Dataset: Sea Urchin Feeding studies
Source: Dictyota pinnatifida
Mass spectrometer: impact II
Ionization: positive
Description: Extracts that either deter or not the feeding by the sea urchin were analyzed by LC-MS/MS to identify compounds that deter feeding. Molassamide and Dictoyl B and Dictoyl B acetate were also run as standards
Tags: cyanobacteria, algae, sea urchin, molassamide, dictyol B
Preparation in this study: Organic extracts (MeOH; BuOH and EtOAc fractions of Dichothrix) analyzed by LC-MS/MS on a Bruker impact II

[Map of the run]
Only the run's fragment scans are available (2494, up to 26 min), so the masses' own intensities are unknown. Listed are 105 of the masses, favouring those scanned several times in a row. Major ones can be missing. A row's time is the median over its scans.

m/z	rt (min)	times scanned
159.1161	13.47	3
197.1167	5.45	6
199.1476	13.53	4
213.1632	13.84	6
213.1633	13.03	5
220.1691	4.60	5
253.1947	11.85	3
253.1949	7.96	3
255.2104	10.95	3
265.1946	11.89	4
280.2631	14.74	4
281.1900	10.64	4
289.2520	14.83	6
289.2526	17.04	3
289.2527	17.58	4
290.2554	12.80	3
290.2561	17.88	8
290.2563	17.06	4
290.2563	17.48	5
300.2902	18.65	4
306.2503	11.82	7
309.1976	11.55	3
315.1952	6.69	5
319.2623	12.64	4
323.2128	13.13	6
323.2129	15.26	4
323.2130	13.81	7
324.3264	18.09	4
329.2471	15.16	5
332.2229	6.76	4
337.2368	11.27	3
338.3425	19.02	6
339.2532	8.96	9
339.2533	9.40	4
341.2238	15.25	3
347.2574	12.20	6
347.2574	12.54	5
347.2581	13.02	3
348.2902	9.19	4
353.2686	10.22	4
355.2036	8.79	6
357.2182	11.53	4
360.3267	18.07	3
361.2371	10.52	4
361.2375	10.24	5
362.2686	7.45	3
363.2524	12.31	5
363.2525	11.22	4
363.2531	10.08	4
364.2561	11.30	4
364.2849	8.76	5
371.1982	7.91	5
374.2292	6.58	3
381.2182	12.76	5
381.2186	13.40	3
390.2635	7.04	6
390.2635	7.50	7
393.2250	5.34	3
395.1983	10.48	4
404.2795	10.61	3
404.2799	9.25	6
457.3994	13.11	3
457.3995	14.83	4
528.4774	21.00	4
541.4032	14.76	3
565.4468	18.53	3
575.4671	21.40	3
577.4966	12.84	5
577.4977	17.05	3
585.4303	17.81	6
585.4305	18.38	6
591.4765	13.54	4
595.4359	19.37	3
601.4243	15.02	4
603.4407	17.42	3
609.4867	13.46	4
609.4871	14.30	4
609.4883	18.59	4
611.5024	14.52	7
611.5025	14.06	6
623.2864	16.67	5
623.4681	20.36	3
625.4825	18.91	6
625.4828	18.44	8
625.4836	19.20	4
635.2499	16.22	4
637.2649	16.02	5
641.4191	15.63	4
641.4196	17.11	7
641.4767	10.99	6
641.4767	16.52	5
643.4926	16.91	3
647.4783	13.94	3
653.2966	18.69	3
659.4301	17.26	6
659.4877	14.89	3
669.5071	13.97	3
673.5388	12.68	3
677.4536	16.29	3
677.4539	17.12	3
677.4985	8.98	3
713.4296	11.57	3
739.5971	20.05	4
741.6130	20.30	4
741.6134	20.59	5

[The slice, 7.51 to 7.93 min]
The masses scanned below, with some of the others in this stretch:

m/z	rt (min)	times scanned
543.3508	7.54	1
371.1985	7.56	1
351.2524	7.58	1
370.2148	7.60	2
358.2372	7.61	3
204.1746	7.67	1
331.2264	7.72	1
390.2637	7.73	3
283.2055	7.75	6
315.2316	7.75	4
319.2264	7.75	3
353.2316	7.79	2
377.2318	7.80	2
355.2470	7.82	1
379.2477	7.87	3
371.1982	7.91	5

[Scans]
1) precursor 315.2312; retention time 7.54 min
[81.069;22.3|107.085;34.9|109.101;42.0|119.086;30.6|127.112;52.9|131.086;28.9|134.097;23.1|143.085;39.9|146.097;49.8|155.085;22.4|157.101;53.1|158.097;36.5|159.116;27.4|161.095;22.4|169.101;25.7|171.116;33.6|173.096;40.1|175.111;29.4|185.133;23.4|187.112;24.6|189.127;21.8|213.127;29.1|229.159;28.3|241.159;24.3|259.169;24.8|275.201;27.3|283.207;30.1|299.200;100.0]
Composition C21H31O2+; not identified further. Estimated probability 0.99.
Fragment ions: 299.200 C20H27O2+; 275.201 C18H27O2+; 259.169 C17H23O2+; 229.159 C16H21O+; 213.127 C15H17O+; 189.127 C13H17O+; 187.112 C13H15O+; 175.111 C12H15O+; 173.096 C12H13O+; 161.095 C11H13O+; 155.085 C12H11+; 119.086 C9H11+; 109.101 C8H13+; 107.085 C8H11+; 81.069 C6H9+

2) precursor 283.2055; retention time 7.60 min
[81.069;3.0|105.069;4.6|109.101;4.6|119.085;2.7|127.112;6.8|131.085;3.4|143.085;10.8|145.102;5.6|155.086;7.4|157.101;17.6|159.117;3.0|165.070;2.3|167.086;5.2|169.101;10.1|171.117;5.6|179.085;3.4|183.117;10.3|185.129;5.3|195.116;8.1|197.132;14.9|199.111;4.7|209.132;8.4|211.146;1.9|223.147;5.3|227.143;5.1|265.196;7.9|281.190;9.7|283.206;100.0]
Composition C20H27O+; not identified further. Estimated probability 0.99.
Fragment ions: 283.206 C20H27O+ precursor; 227.143 C16H19O+; 223.147 C17H19+; 209.132 C16H17+; 199.111 C14H15O+; 195.116 C15H15+; 167.086 C13H11+; 155.086 C12H11+; 119.085 C9H11+; 109.101 C8H13+; 105.069 C8H9+; 81.069 C6H9+

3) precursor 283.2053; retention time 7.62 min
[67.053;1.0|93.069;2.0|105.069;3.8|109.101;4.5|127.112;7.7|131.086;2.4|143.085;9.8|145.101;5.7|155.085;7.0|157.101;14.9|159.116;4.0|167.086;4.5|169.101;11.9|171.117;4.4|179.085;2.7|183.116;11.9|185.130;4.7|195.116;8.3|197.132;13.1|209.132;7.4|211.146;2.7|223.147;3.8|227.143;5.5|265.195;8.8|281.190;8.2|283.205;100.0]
Composition C20H27O+; not identified further. Estimated probability 0.99.
Fragment ions: 283.205 C20H27O+ precursor; 265.195 C20H25+; 227.143 C16H19O+; 223.147 C17H19+; 209.132 C16H17+; 195.116 C15H15+; 167.086 C13H11+; 155.085 C12H11+; 109.101 C8H13+; 105.069 C8H9+; 93.069 C7H9+; 67.053 C5H7+

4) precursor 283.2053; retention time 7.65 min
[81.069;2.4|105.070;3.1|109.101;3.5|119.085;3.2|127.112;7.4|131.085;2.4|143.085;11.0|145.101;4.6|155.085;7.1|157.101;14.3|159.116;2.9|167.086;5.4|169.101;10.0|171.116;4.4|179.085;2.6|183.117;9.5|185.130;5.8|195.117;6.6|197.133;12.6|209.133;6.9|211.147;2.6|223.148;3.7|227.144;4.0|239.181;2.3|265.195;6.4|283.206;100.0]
Composition C20H27O+; not identified further. Estimated probability 0.99.
Fragment ions: 283.206 C20H27O+ precursor; 265.195 C20H25+; 223.148 C17H19+; 209.133 C16H17+; 195.117 C15H15+; 167.086 C13H11+; 155.085 C12H11+; 119.085 C9H11+; 109.101 C8H13+; 105.070 C8H9+; 81.069 C6H9+

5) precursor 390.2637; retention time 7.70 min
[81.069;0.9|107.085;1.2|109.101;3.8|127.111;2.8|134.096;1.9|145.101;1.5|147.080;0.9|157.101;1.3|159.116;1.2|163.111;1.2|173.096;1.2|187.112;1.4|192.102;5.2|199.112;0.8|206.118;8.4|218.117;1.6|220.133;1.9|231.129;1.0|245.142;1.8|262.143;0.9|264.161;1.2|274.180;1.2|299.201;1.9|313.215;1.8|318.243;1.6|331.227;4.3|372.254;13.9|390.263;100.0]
Composition C23H36NO4+; not identified further. Estimated probability 0.99.
Fragment ions: 390.263 C23H36NO4+ precursor; 372.254 C23H34NO3+; 331.227 C21H31O3+; 318.243 C20H32NO2+; 313.215 C21H29O2+; 299.201 C20H27O2+; 274.180 C17H24NO2+; 262.143 C15H20NO3+; 220.133 C13H18NO2+; 218.117 C13H16NO2+; 206.118 C12H16NO2+; 199.112 C14H15O+; 192.102 C11H14NO2+; 187.112 C13H15O+; 173.096 C12H13O+; 163.111 C11H15O+; 147.080 C10H11O+; 134.096 C9H12N+; 109.101 C8H13+; 107.085 C8H11+; 81.069 C6H9+

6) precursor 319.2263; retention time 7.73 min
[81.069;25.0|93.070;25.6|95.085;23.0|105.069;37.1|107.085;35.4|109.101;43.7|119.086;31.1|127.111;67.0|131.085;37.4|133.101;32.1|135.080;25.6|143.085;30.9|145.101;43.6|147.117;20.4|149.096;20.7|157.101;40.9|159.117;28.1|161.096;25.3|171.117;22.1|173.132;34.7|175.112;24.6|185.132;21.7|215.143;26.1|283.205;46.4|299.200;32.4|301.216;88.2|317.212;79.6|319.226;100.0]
Level 3: related to the [M+H]+ ion of 8-hydroxy-11-(hydroxymethyl)-1,5,11-trimethyltricyclo[6.2.1.02,6]undec-2-en-9-one, CC1CC=C2C1CC1(O)C(=O)CC2(C)C1(C)CO, with +C5H8 (+68.0626 Da). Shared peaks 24, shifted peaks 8. So [M+H]+ of C20H30O3. Treat the relationship as a lead only.
Fragment ions: 319.226 C20H31O3+ precursor; 301.216 C20H29O2+; 283.205 C20H27O+; 215.143 C15H19O+; 175.112 C12H15O+; 161.096 C11H13O+; 135.080 C9H11O+; 119.086 C9H11+; 109.101 C8H13+; 107.085 C8H11+; 105.069 C8H9+; 95.085 C7H11+; 93.070 C7H9+; 81.069 C6H9+

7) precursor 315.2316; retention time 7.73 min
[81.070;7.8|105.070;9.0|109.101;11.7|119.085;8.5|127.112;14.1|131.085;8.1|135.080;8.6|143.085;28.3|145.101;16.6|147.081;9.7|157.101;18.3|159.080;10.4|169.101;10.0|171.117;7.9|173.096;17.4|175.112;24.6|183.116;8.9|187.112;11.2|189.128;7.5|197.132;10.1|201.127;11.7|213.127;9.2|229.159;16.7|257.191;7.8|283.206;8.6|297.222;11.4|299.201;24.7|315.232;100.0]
Composition C21H31O2+; not identified further. Estimated probability 0.99.
Fragment ions: 315.232 C21H31O2+ precursor; 299.201 C20H27O2+; 297.222 C21H29O+; 283.206 C20H27O+; 257.191 C18H25O+; 229.159 C16H21O+; 213.127 C15H17O+; 201.127 C14H17O+; 189.128 C13H17O+; 187.112 C13H15O+; 175.112 C12H15O+; 173.096 C12H13O+; 159.080 C11H11O+; 147.081 C10H11O+; 135.080 C9H11O+; 119.085 C9H11+; 109.101 C8H13+; 105.070 C8H9+; 81.070 C6H9+

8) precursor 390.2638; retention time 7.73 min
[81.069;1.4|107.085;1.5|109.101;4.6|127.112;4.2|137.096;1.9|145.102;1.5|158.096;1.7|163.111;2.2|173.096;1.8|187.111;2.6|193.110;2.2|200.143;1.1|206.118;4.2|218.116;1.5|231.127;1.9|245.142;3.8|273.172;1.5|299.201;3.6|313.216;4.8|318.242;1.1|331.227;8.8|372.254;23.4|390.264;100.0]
Composition C23H36NO4+; not identified further. Estimated probability 0.99.
Fragment ions: 390.264 C23H36NO4+ precursor; 372.254 C23H34NO3+; 331.227 C21H31O3+; 318.242 C20H32NO2+; 313.216 C21H29O2+; 299.201 C20H27O2+; 218.116 C13H16NO2+; 206.118 C12H16NO2+; 200.143 C14H18N+; 187.111 C13H15O+; 173.096 C12H13O+; 163.111 C11H15O+; 158.096 C11H12N+; 137.096 C9H13O+; 109.101 C8H13+; 107.085 C8H11+; 81.069 C6H9+

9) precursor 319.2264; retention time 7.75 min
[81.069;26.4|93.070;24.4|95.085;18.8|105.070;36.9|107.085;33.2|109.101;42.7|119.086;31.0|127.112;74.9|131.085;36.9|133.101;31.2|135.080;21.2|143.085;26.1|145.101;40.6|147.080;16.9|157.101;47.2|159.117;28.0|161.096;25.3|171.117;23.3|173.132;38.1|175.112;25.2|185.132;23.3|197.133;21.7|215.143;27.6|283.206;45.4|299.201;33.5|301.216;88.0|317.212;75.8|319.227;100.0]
Composition C20H31O3+; not identified further. Estimated probability 1.00.
Fragment ions: 319.227 C20H31O3+ precursor; 301.216 C20H29O2+; 283.206 C20H27O+; 215.143 C15H19O+; 175.112 C12H15O+; 161.096 C11H13O+; 147.080 C10H11O+; 135.080 C9H11O+; 119.086 C9H11+; 109.101 C8H13+; 107.085 C8H11+; 105.070 C8H9+; 95.085 C7H11+; 93.070 C7H9+; 81.069 C6H9+

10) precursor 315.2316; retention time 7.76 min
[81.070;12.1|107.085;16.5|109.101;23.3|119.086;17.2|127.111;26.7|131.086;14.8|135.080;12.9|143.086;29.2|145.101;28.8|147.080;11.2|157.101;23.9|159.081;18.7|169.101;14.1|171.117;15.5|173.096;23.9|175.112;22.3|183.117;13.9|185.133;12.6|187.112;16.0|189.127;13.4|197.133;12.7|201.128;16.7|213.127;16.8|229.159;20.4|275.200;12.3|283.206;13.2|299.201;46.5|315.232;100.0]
Composition C21H31O2+; not identified further. Estimated probability 0.99.
Fragment ions: 315.232 C21H31O2+ precursor; 299.201 C20H27O2+; 275.200 C18H27O2+; 213.127 C15H17O+; 201.128 C14H17O+; 189.127 C13H17O+; 187.112 C13H15O+; 175.112 C12H15O+; 173.096 C12H13O+; 159.081 C11H11O+; 147.080 C10H11O+; 135.080 C9H11O+; 119.086 C9H11+; 109.101 C8H13+; 107.085 C8H11+; 81.070 C6H9+

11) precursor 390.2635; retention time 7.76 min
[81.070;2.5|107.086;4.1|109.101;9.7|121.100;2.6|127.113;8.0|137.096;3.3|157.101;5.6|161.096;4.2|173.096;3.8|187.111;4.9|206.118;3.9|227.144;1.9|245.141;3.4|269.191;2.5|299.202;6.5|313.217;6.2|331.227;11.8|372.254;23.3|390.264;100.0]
Composition C23H36NO4+; not identified further. Estimated probability 0.99.
Fragment ions: 390.264 C23H36NO4+ precursor; 372.254 C23H34NO3+; 331.227 C21H31O3+; 313.217 C21H29O2+; 269.191 C19H25O+; 245.141 C15H19NO2+•; 187.111 C13H15O+; 173.096 C12H13O+; 161.096 C11H13O+; 137.096 C9H13O+; 109.101 C8H13+; 107.086 C8H11+; 81.070 C6H9+

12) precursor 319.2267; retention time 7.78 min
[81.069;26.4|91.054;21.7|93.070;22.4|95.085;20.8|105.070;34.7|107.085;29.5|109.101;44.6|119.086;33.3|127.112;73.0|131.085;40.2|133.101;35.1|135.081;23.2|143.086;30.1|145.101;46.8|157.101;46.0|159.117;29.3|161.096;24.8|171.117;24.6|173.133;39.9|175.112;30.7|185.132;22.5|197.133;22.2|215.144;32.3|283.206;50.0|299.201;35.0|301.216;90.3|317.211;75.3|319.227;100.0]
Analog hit: 8-hydroxy-11-(hydroxymethyl)-1,5,11-trimethyltricyclo[6.2.1.02,6]undec-2-en-9-one | CC1CC=C2C1CC1(O)C(=O)CC2(C)C1(C)CO | [M+H]+ | delta +68.0626 | +C5H8. (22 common, 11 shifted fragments) That gives C20H30O3 ([M+H]+). The scaffold is a hypothesis.
Fragment ions: 319.227 C20H31O3+ precursor; 301.216 C20H29O2+; 283.206 C20H27O+; 175.112 C12H15O+; 161.096 C11H13O+; 135.081 C9H11O+; 119.086 C9H11+; 109.101 C8H13+; 107.085 C8H11+; 105.070 C8H9+; 95.085 C7H11+; 93.070 C7H9+; 91.054 C7H7+; 81.069 C6H9+

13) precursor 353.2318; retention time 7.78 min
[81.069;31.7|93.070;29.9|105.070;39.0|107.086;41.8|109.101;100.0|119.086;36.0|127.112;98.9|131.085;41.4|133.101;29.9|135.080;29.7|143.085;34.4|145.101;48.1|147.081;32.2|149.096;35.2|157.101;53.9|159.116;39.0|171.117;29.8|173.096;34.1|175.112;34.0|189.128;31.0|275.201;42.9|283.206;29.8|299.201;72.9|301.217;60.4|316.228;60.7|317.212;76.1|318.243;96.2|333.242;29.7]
Composition C20H33O5+; not identified further. Estimated probability 1.00.
Fragment ions: 299.201 C20H27O2+; 275.201 C18H27O2+; 189.128 C13H17O+; 175.112 C12H15O+; 173.096 C12H13O+; 149.096 C10H13O+; 147.081 C10H11O+; 135.080 C9H11O+; 119.086 C9H11+; 109.101 C8H13+; 107.086 C8H11+; 105.070 C8H9+; 93.070 C7H9+; 81.069 C6H9+

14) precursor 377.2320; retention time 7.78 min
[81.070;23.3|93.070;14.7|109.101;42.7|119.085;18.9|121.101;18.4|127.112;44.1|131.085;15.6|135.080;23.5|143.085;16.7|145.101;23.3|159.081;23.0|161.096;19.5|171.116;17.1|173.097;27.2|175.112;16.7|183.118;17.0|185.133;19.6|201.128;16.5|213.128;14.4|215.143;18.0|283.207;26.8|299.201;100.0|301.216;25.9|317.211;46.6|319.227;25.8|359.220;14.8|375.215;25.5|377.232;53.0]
Composition C22H33O5+; not identified further. Estimated probability 1.00.
Fragment ions: 377.232 C22H33O5+ precursor; 359.220 C22H31O4+; 319.227 C20H31O3+; 317.211 C20H29O3+; 301.216 C20H29O2+; 299.201 C20H27O2+; 215.143 C15H19O+; 175.112 C12H15O+; 173.097 C12H13O+; 161.096 C11H13O+; 159.081 C11H11O+; 135.080 C9H11O+; 119.085 C9H11+; 109.101 C8H13+; 93.070 C7H9+; 81.070 C6H9+

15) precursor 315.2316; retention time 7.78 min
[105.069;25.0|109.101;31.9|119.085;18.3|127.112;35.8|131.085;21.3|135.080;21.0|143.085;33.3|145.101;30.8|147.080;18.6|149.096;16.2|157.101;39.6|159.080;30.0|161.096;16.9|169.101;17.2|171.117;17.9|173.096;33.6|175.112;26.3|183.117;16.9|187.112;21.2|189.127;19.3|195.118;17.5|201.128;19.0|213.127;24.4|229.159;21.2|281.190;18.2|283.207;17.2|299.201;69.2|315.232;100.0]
Composition C21H31O2+; not identified further. Estimated probability 0.99.
Fragment ions: 315.232 C21H31O2+ precursor; 299.201 C20H27O2+; 281.190 C20H25O+; 213.127 C15H17O+; 201.128 C14H17O+; 189.127 C13H17O+; 187.112 C13H15O+; 175.112 C12H15O+; 173.096 C12H13O+; 161.096 C11H13O+; 159.080 C11H11O+; 149.096 C10H13O+; 147.080 C10H11O+; 135.080 C9H11O+; 119.085 C9H11+; 109.101 C8H13+; 105.069 C8H9+

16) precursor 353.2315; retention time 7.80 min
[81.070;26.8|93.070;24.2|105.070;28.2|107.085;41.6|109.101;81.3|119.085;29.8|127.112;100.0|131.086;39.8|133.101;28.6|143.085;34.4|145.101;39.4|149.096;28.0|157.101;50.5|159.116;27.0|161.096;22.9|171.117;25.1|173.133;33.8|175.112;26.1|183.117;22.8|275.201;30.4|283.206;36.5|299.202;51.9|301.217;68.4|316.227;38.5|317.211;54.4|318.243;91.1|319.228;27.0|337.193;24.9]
Composition C20H33O5+; not identified further. Estimated probability 0.98.
Fragment ions: 317.211 C20H29O3+; 275.201 C18H27O2+; 175.112 C12H15O+; 161.096 C11H13O+; 149.096 C10H13O+; 119.085 C9H11+; 109.101 C8H13+; 107.085 C8H11+; 105.070 C8H9+; 93.070 C7H9+; 81.070 C6H9+

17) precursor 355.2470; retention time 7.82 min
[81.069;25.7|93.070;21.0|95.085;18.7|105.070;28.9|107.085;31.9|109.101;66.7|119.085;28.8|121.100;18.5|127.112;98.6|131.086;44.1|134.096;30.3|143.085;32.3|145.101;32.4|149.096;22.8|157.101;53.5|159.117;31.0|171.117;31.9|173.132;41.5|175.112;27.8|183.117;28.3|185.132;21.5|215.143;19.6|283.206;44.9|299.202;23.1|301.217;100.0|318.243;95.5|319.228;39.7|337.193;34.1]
Likely formula C20H34O5 ([M+H]+, ion C20H35O5+). Estimated probability 0.91.
Fragment ions: 301.217 C20H29O2+; 283.206 C20H27O+; 149.096 C10H13O+; 119.085 C9H11+; 109.101 C8H13+; 107.085 C8H11+; 105.070 C8H9+; 95.085 C7H11+; 93.070 C7H9+; 81.069 C6H9+
Structure candidates for C20H34O5 [M+H]+, most likely first: dinoprost, CCCCCC(O)C=CC1C(O)CC(O)C1CC=CCCCC(=O)O 0.37; something else 0.63

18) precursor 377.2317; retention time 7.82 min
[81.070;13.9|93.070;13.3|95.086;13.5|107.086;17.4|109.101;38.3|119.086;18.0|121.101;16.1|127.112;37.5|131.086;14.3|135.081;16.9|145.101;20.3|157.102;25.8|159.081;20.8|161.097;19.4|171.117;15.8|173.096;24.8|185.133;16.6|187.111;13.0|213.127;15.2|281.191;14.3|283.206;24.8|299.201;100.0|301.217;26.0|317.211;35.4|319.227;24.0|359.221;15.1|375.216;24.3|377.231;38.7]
Composition C22H33O5+; not identified further. Estimated probability 1.00.
Fragment ions: 377.231 C22H33O5+ precursor; 359.221 C22H31O4+; 319.227 C20H31O3+; 317.211 C20H29O3+; 301.217 C20H29O2+; 299.201 C20H27O2+; 283.206 C20H27O+; 213.127 C15H17O+; 187.111 C13H15O+; 173.096 C12H13O+; 161.097 C11H13O+; 159.081 C11H11O+; 119.086 C9H11+; 109.101 C8H13+; 107.086 C8H11+; 95.086 C7H11+; 93.070 C7H9+; 81.070 C6H9+

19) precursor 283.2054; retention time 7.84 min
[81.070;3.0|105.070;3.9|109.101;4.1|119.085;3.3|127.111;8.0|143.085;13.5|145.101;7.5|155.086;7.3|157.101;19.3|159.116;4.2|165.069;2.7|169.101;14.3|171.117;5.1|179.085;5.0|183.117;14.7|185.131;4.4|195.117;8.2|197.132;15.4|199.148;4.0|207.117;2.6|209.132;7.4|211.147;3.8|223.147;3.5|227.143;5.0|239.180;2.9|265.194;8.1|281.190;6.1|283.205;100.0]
Composition C20H27O+; not identified further. Estimated probability 0.99.
Fragment ions: 283.205 C20H27O+ precursor; 265.194 C20H25+; 239.180 C18H23+; 227.143 C16H19O+; 223.147 C17H19+; 209.132 C16H17+; 195.117 C15H15+; 155.086 C12H11+; 119.085 C9H11+; 109.101 C8H13+; 105.070 C8H9+; 81.070 C6H9+

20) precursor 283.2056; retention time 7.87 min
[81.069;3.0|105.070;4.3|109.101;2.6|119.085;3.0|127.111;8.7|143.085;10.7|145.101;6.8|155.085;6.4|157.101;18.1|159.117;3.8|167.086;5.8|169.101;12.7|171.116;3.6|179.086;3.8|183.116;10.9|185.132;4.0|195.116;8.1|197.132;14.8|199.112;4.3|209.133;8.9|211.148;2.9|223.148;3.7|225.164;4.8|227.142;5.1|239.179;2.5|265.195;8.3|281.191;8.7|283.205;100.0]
Composition C20H27O+; not identified further. Estimated probability 0.99.
Fragment ions: 283.205 C20H27O+ precursor; 265.195 C20H25+; 239.179 C18H23+; 227.142 C16H19O+; 223.148 C17H19+; 209.133 C16H17+; 199.112 C14H15O+; 195.116 C15H15+; 167.086 C13H11+; 155.085 C12H11+; 119.085 C9H11+; 109.101 C8H13+; 105.070 C8H9+; 81.069 C6H9+

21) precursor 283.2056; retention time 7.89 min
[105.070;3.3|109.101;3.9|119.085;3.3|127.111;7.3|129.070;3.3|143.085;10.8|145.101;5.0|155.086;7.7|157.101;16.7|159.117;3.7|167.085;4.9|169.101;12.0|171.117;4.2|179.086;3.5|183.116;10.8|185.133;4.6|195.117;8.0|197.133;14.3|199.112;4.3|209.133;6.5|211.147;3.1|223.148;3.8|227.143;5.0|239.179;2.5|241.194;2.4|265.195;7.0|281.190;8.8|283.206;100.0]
Composition C20H27O+; not identified further. Estimated probability 0.99.
Fragment ions: 283.206 C20H27O+ precursor; 265.195 C20H25+; 241.194 C18H25+; 239.179 C18H23+; 227.143 C16H19O+; 223.148 C17H19+; 209.133 C16H17+; 199.112 C14H15O+; 195.117 C15H15+; 167.085 C13H11+; 129.070 C10H9+; 119.085 C9H11+; 109.101 C8H13+; 105.070 C8H9+

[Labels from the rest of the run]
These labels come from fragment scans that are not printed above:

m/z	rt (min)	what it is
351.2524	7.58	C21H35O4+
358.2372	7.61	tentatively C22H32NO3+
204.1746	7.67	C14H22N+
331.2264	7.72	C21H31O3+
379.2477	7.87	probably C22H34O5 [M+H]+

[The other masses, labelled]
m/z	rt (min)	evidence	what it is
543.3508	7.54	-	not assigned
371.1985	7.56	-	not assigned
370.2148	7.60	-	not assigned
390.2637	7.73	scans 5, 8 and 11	C23H36NO4+
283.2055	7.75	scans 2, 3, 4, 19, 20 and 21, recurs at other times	C20H27O+ (perhaps background, or a peak's tail)
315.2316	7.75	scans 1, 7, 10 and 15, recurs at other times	C21H31O2+ (perhaps background, or a peak's tail)
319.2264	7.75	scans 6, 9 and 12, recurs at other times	probably C20H30O3 [M+H]+ (perhaps background, or a peak's tail)
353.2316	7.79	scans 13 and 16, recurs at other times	C20H33O5+ (perhaps background, or a peak's tail)
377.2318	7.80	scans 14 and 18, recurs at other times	C22H33O5+ (perhaps background, or a peak's tail)
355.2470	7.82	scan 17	probably C20H34O5 [M+H]+
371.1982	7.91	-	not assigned